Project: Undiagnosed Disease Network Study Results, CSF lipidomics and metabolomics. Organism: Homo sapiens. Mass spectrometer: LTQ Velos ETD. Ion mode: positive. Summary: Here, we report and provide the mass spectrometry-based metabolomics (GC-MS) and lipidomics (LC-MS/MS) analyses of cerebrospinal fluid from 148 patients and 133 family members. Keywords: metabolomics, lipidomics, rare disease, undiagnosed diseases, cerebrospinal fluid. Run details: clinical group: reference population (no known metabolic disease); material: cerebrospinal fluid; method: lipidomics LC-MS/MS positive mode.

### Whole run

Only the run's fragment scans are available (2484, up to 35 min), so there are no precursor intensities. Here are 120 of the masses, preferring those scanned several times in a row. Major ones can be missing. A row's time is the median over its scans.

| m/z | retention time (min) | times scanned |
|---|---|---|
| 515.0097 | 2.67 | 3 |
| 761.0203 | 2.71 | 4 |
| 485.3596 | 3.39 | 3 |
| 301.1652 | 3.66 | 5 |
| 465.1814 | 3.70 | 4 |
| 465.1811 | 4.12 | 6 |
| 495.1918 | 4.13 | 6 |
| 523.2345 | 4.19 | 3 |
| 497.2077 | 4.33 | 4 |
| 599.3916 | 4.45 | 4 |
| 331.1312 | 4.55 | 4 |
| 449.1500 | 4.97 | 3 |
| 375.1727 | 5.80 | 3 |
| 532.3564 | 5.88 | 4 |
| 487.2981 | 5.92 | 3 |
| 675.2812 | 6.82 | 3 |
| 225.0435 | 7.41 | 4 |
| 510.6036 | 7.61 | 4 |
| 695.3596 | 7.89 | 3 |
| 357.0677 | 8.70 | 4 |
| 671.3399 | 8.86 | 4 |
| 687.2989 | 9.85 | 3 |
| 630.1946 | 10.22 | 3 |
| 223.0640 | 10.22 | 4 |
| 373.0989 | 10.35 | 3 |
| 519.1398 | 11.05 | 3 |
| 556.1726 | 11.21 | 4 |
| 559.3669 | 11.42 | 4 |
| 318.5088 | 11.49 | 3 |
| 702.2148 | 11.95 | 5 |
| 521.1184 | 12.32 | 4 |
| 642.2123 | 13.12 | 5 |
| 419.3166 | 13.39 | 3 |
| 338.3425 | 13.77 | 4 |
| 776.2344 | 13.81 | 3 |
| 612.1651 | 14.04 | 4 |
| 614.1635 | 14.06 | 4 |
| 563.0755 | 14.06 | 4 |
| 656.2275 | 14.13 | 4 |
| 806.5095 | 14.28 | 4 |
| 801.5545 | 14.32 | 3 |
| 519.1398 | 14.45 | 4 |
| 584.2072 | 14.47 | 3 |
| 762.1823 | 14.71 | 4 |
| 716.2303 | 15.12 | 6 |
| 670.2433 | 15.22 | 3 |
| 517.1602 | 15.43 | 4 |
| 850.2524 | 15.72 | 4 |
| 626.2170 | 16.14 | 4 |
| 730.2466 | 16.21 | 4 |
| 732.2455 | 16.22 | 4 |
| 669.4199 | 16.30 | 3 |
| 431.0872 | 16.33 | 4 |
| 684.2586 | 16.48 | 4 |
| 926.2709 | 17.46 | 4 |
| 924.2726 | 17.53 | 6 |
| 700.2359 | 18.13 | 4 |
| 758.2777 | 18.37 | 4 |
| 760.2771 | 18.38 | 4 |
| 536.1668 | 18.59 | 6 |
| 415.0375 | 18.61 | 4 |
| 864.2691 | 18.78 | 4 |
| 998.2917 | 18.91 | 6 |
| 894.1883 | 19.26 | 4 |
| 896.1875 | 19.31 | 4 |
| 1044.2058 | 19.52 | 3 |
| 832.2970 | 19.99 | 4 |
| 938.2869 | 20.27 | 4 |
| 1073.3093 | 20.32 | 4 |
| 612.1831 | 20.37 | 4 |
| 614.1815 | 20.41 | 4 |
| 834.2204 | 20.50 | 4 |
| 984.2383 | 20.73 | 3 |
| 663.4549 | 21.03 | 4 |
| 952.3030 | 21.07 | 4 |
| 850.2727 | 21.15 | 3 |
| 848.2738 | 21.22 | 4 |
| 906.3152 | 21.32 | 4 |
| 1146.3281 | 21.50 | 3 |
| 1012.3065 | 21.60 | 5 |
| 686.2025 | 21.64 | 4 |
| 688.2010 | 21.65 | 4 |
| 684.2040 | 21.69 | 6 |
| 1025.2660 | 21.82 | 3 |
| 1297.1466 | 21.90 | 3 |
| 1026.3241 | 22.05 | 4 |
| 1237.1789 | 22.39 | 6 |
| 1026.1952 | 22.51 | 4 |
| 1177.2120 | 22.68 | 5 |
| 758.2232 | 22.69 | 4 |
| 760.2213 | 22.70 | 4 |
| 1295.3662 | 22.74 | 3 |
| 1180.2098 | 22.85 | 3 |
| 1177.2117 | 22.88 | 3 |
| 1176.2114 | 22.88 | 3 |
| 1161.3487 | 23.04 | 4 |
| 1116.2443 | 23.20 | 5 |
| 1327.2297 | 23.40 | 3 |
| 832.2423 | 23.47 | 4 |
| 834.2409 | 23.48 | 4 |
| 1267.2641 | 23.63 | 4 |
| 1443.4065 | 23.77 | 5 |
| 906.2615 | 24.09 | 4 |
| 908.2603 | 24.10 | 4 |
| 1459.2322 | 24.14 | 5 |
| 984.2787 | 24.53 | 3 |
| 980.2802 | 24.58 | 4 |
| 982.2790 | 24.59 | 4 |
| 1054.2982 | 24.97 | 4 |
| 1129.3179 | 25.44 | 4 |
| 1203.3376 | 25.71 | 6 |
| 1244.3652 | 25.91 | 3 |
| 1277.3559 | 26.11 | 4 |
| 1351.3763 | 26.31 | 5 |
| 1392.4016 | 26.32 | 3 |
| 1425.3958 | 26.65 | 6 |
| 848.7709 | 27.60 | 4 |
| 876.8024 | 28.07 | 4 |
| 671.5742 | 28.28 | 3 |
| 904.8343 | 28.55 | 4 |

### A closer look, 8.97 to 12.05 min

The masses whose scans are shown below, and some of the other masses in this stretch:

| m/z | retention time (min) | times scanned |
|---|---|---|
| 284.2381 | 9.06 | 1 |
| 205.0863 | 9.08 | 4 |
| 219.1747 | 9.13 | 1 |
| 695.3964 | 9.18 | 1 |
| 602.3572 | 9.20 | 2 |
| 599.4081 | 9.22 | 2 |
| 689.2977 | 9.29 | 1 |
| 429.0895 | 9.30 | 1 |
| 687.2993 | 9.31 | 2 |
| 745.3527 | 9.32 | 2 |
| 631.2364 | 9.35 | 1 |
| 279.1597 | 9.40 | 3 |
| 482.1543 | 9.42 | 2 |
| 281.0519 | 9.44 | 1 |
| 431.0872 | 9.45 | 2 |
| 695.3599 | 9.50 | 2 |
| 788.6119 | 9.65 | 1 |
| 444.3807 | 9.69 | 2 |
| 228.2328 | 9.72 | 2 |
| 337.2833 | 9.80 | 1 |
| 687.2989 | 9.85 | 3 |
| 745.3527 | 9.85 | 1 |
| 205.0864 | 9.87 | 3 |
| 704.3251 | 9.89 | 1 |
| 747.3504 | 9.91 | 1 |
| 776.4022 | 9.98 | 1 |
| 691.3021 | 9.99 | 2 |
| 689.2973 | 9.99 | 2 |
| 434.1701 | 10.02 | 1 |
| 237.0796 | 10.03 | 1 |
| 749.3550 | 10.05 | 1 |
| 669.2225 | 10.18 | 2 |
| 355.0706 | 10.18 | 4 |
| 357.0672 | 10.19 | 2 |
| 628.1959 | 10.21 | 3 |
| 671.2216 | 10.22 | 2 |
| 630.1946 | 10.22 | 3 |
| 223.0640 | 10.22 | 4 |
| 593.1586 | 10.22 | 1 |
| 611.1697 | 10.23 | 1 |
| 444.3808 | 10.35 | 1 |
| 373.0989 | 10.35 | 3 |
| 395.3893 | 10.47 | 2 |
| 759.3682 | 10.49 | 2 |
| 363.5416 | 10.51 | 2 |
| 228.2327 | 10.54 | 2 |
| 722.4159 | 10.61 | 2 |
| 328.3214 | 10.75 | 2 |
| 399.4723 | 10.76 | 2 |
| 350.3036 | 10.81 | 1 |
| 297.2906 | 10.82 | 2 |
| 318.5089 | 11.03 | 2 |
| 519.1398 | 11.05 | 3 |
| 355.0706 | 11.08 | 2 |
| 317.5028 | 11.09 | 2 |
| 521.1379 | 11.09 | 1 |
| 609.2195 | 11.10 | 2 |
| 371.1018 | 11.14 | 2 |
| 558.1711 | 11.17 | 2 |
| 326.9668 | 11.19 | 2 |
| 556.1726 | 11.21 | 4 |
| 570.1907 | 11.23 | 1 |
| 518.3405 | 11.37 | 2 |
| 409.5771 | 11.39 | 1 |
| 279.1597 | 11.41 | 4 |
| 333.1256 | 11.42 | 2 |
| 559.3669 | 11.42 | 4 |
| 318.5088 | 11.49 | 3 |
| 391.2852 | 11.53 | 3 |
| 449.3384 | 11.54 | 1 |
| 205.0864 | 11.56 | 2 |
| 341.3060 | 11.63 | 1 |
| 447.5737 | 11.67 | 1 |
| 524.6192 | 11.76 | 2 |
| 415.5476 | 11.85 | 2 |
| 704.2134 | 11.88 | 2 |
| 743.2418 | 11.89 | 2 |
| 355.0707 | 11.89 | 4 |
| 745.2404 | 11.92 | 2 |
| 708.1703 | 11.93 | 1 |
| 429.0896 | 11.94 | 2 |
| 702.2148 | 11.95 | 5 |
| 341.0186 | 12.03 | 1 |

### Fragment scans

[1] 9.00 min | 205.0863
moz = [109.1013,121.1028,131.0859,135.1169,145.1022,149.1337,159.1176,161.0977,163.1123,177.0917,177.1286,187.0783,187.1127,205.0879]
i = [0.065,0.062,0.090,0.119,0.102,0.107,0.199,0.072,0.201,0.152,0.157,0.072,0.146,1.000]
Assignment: Tentative composition C12H13O3+. A better scan would help confirm this.

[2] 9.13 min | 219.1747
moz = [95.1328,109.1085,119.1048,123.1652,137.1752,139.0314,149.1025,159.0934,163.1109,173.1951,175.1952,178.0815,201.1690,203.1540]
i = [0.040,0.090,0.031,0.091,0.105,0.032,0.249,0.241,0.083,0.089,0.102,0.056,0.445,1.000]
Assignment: Tentative composition C15H23O+. A better scan would help confirm this.

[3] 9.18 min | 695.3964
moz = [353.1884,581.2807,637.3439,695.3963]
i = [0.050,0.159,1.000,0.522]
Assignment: Formula candidates: C32H59N2O14+, score 0.11.

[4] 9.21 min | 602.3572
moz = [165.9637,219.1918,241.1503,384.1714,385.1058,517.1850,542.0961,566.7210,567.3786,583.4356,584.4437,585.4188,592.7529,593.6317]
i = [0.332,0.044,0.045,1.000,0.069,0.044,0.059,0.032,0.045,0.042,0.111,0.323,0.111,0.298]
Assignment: Ion formula C34H49N3NaO5+; adduct and structure open. A better scan would help confirm this.

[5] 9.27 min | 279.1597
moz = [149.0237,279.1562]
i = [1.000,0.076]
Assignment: Ion C16H23O4+, likely [M+H]+ of C16H22O4; structure open. Class: Benzene and substituted derivatives.
Peaks:
- 149.0237 C8H5O3+ (C8H18O lost)
Structure candidates for C16H22O4 [M+H]+, most likely first:
- Dibutyl phthalate, CCCCOC(=O)c1ccccc1C(=O)OCCCC (0.23)
- Diisobutyl phthalate, CC(C)COC(=O)c1ccccc1C(=O)OCC(C)C (0.08)
- Octyl hydrogen phthalate, CCCCCCCCOC(=O)c1ccccc1C(=O)O (0.05)
- other (0.64)

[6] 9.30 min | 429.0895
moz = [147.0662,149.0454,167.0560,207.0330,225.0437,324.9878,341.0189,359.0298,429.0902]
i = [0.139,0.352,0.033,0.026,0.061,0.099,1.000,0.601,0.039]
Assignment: Reads as siloxane background ion.

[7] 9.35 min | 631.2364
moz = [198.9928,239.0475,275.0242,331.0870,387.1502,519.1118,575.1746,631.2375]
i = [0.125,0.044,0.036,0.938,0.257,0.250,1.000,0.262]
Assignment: Formula candidates: C36H41O6P2+, score 0.11. Neutral losses: C4H8 to 575.1746.

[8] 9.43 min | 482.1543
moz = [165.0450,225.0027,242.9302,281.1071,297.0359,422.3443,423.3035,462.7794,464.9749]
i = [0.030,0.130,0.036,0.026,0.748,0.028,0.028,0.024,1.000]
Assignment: Reads as siloxane background ion. A better scan would help confirm this.

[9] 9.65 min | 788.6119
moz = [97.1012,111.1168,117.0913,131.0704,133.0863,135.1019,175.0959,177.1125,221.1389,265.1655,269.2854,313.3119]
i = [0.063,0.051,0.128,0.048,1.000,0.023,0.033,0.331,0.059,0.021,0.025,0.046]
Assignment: [M+NH4]+ of C40H82O13; a weak lead is CCCCCCCCCCCCCCCCOCCOCCOCCOCCOCCOCCOCCOCCOCCOCCOCCOCCO or something close to it. Class: Organooxygen compounds.
Peaks:
- 313.3119 C20H41O2+
- 221.1389 C10H21O5+
- 177.1125 C8H17O4+
- 133.0863 C6H13O3+
- 131.0704 C6H11O3+
- 117.0913 C6H13O2+
- 111.1168 C8H15+
- 97.1012 C7H13+

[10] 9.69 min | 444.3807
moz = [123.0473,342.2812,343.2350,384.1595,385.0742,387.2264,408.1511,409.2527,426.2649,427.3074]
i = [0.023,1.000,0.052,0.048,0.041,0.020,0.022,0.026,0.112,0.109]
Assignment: Tentative composition C24H50N3O4+. A better scan would help confirm this. Some main peaks are unassigned, so the spectrum may be mixed.

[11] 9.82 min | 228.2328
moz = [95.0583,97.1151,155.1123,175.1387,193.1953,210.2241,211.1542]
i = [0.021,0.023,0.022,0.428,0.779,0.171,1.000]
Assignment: Tentative composition C14H30NO+. A better scan would help confirm this.

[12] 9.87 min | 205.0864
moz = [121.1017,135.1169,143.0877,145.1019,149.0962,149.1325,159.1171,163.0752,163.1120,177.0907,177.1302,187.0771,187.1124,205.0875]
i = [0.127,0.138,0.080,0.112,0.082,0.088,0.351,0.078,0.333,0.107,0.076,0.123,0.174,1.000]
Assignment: Tentative composition C12H13O3+. A better scan would help confirm this.

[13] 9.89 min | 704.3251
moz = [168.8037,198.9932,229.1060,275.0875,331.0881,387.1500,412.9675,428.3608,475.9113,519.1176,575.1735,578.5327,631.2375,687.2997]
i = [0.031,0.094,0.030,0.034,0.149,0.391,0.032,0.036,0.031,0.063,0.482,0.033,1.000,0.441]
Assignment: Formula candidates: C31H50N3O15+, score 0.49. Neutral losses: NH3 to 687.2997.

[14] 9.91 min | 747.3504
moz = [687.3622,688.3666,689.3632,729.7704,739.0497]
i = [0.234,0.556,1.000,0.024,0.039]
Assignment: Formula candidates: C42H55N2O6S2+, score 0.27.

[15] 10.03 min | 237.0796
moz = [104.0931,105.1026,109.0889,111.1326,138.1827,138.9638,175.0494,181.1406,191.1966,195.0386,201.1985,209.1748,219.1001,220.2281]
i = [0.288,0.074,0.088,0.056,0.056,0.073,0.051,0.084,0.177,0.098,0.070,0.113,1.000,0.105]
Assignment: Tentative composition C12H14ClN2O+. A better scan would help confirm this.

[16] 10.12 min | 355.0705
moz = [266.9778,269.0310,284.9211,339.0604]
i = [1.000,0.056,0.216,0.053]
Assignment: Reads as inorganic or metal-containing ion.

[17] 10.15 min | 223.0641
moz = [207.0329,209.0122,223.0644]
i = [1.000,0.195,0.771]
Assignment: Reads as siloxane background ion.

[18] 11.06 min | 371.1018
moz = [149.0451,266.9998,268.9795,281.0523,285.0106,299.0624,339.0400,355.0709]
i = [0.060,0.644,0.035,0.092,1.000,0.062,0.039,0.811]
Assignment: Reads as siloxane background ion. A better scan would help confirm this.

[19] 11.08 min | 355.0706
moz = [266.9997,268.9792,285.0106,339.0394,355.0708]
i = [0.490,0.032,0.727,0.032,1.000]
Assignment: Reads as siloxane background ion.

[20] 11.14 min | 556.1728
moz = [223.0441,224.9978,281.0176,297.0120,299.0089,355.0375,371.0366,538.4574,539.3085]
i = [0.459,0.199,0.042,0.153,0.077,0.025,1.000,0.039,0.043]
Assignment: Reads as siloxane background ion. A better scan would help confirm this.

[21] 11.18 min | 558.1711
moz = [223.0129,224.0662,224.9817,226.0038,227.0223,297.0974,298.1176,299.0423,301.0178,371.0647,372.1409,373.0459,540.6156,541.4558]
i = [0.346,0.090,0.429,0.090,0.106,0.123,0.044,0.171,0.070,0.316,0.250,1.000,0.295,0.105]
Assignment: Reads as siloxane background ion. A better scan would help confirm this.

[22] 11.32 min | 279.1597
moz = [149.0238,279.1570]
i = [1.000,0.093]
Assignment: Ion C16H23O4+, likely [M+H]+ of C16H22O4; structure open.
Peaks:
- 279.1570 C16H23O4+ precursor
- 149.0238 C8H5O3+ (C8H18O lost)
Structure candidates for C16H22O4 [M+H]+, most likely first:
- Dibutyl phthalate, CCCCOC(=O)c1ccccc1C(=O)OCCCC (0.27)
- Diisobutyl phthalate, CC(C)COC(=O)c1ccccc1C(=O)OCC(C)C (0.07)
- Octyl hydrogen phthalate, CCCCCCCCOC(=O)c1ccccc1C(=O)O (0.06)
- other (0.60)

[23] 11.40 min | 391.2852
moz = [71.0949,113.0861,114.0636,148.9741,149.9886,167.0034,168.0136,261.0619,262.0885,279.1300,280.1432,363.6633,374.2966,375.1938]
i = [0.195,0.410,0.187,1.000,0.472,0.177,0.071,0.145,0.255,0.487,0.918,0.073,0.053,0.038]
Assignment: Tentative composition C24H39O4+. A better scan would help confirm this. Some main peaks are unassigned, so the spectrum may be mixed.

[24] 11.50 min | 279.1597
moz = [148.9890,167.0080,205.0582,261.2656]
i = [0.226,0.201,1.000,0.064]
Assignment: Ion formula C16H23O4+; adduct and structure open. A better scan would help confirm this. Some main peaks are unassigned, so the spectrum may be mixed.

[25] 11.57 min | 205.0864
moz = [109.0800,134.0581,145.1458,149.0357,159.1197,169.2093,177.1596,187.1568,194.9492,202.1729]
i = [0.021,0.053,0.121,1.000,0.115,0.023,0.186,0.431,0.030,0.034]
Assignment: Tentative composition C12H13O3+. A better scan would help confirm this. Some main peaks are unassigned, so the spectrum may be mixed.

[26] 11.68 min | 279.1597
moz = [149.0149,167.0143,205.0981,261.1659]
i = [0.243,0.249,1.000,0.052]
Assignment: Ion formula C16H23O4+; adduct and structure open. A better scan would help confirm this. Some main peaks are unassigned, so the spectrum may be mixed.

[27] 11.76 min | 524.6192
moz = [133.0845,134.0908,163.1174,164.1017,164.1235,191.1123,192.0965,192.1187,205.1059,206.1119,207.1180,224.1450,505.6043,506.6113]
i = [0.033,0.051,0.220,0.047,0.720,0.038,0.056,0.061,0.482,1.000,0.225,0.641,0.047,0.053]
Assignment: Reads as inorganic or metal-containing ion. A better scan would help confirm this.

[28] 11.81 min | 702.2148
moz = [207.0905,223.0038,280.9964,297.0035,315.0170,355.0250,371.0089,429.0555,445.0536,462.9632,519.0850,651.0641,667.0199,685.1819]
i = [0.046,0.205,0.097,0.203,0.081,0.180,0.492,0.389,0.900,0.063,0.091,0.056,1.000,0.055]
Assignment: Reads as siloxane background ion. A better scan would help confirm this.

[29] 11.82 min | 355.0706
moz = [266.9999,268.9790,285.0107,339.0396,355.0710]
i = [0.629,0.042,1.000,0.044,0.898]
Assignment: Reads as siloxane background ion.

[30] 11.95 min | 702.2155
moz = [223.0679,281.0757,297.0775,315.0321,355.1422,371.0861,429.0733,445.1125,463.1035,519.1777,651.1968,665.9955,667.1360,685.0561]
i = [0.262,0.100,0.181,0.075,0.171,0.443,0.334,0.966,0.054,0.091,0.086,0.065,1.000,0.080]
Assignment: Reads as siloxane background ion. A better scan would help confirm this.

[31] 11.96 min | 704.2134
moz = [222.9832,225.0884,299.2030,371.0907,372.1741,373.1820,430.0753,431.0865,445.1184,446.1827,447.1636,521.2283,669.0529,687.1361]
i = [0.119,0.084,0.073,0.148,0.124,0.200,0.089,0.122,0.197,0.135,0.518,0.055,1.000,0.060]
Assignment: Reads as siloxane background ion. A better scan would help confirm this.

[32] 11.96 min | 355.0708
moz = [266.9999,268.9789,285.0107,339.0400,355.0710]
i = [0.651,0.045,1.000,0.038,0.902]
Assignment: Reads as siloxane background ion.

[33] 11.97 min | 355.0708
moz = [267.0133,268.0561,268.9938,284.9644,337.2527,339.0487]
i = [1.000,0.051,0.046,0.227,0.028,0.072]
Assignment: Reads as siloxane background ion. A better scan would help confirm this.

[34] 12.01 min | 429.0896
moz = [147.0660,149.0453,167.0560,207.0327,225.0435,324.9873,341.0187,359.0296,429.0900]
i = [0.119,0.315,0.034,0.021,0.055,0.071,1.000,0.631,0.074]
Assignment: Reads as siloxane background ion.

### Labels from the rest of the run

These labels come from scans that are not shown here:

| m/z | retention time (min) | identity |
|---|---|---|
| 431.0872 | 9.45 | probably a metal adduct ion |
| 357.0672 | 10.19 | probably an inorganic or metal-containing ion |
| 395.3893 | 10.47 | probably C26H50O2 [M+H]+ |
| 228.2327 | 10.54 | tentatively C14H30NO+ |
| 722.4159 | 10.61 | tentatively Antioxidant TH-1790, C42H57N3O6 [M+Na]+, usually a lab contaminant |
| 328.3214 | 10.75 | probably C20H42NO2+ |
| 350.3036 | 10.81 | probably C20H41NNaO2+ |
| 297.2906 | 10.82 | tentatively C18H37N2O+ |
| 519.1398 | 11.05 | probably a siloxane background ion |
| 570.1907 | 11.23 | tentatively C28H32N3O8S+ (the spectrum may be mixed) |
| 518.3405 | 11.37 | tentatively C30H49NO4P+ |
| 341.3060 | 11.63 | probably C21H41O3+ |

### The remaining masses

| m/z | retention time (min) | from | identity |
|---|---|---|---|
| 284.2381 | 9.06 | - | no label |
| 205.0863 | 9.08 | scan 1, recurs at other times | tentatively C12H13O3+ (perhaps background, or a peak's tail) |
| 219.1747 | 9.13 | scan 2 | tentatively C15H23O+ |
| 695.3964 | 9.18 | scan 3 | no label |
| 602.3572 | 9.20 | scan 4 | probably C34H49N3NaO5+ |
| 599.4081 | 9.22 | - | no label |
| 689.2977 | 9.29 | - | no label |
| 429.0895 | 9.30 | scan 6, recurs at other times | probably a siloxane background ion (perhaps background, or a peak's tail) |
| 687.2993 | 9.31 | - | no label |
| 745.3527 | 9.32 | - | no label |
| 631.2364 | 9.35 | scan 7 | no label |
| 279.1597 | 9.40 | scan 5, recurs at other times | probably C16H22O4 [M+H]+ (perhaps background, or a peak's tail) |
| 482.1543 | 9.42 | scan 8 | probably a siloxane background ion |
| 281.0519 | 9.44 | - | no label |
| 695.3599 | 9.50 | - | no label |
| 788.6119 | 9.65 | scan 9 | tentatively CCCCCCCCCCCCCCCCOCCOCCOCCOCCOCCOCCOCCOCCOCCOCCOCCOCCO or an isomer, C40H82O13 [M+NH4]+, usually a lab contaminant |
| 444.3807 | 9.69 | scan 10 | tentatively C24H50N3O4+ (the spectrum may be mixed) |
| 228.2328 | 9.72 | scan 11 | tentatively C14H30NO+ |
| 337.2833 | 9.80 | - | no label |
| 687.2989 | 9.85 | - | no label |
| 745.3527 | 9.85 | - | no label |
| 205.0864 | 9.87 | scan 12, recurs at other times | tentatively C12H13O3+ (perhaps background, or a peak's tail) |
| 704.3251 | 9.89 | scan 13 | no label |
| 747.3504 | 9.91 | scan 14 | no label |
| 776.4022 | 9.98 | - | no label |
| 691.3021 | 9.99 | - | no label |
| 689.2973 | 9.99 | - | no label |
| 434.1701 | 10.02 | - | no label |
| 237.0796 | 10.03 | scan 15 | tentatively C12H14ClN2O+ |
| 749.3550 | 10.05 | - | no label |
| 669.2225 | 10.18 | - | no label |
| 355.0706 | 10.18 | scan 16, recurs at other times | probably an inorganic or metal-containing ion (perhaps background, or a peak's tail) |
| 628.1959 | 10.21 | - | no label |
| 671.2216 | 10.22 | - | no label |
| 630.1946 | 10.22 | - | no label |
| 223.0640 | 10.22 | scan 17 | probably a siloxane background ion |
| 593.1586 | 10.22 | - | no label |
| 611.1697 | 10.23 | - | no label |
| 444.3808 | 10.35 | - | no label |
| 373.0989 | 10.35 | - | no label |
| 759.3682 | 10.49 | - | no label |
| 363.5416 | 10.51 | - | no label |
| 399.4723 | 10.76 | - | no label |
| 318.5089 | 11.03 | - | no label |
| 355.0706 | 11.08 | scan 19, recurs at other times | probably a siloxane background ion (perhaps background, or a peak's tail) |
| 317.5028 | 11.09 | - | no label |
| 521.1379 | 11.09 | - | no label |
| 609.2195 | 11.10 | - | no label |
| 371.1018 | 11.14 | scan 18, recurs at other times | probably a siloxane background ion (perhaps background, or a peak's tail) |
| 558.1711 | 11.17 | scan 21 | probably a siloxane background ion |
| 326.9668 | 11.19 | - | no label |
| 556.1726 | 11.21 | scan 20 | probably a siloxane background ion |
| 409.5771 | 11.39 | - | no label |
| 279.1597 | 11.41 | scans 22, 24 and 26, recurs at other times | probably C16H22O4 [M+H]+ (perhaps background, or a peak's tail) |
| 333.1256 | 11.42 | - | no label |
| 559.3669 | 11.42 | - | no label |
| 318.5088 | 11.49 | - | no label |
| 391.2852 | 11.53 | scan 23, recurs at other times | tentatively C24H39O4+ (the spectrum may be mixed) (perhaps background, or a peak's tail) |
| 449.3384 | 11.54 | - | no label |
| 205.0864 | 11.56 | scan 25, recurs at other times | tentatively C12H13O3+ (the spectrum may be mixed) (perhaps background, or a peak's tail) |
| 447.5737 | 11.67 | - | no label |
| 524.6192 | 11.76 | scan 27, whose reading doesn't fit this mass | no label |
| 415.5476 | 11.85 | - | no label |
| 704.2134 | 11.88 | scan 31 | probably a siloxane background ion |
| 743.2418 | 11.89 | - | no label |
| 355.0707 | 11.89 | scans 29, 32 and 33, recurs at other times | probably a siloxane background ion (perhaps background, or a peak's tail) |
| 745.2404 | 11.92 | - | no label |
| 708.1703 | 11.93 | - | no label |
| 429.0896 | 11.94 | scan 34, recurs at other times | probably a siloxane background ion (perhaps background, or a peak's tail) |
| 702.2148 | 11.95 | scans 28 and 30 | probably a siloxane background ion |
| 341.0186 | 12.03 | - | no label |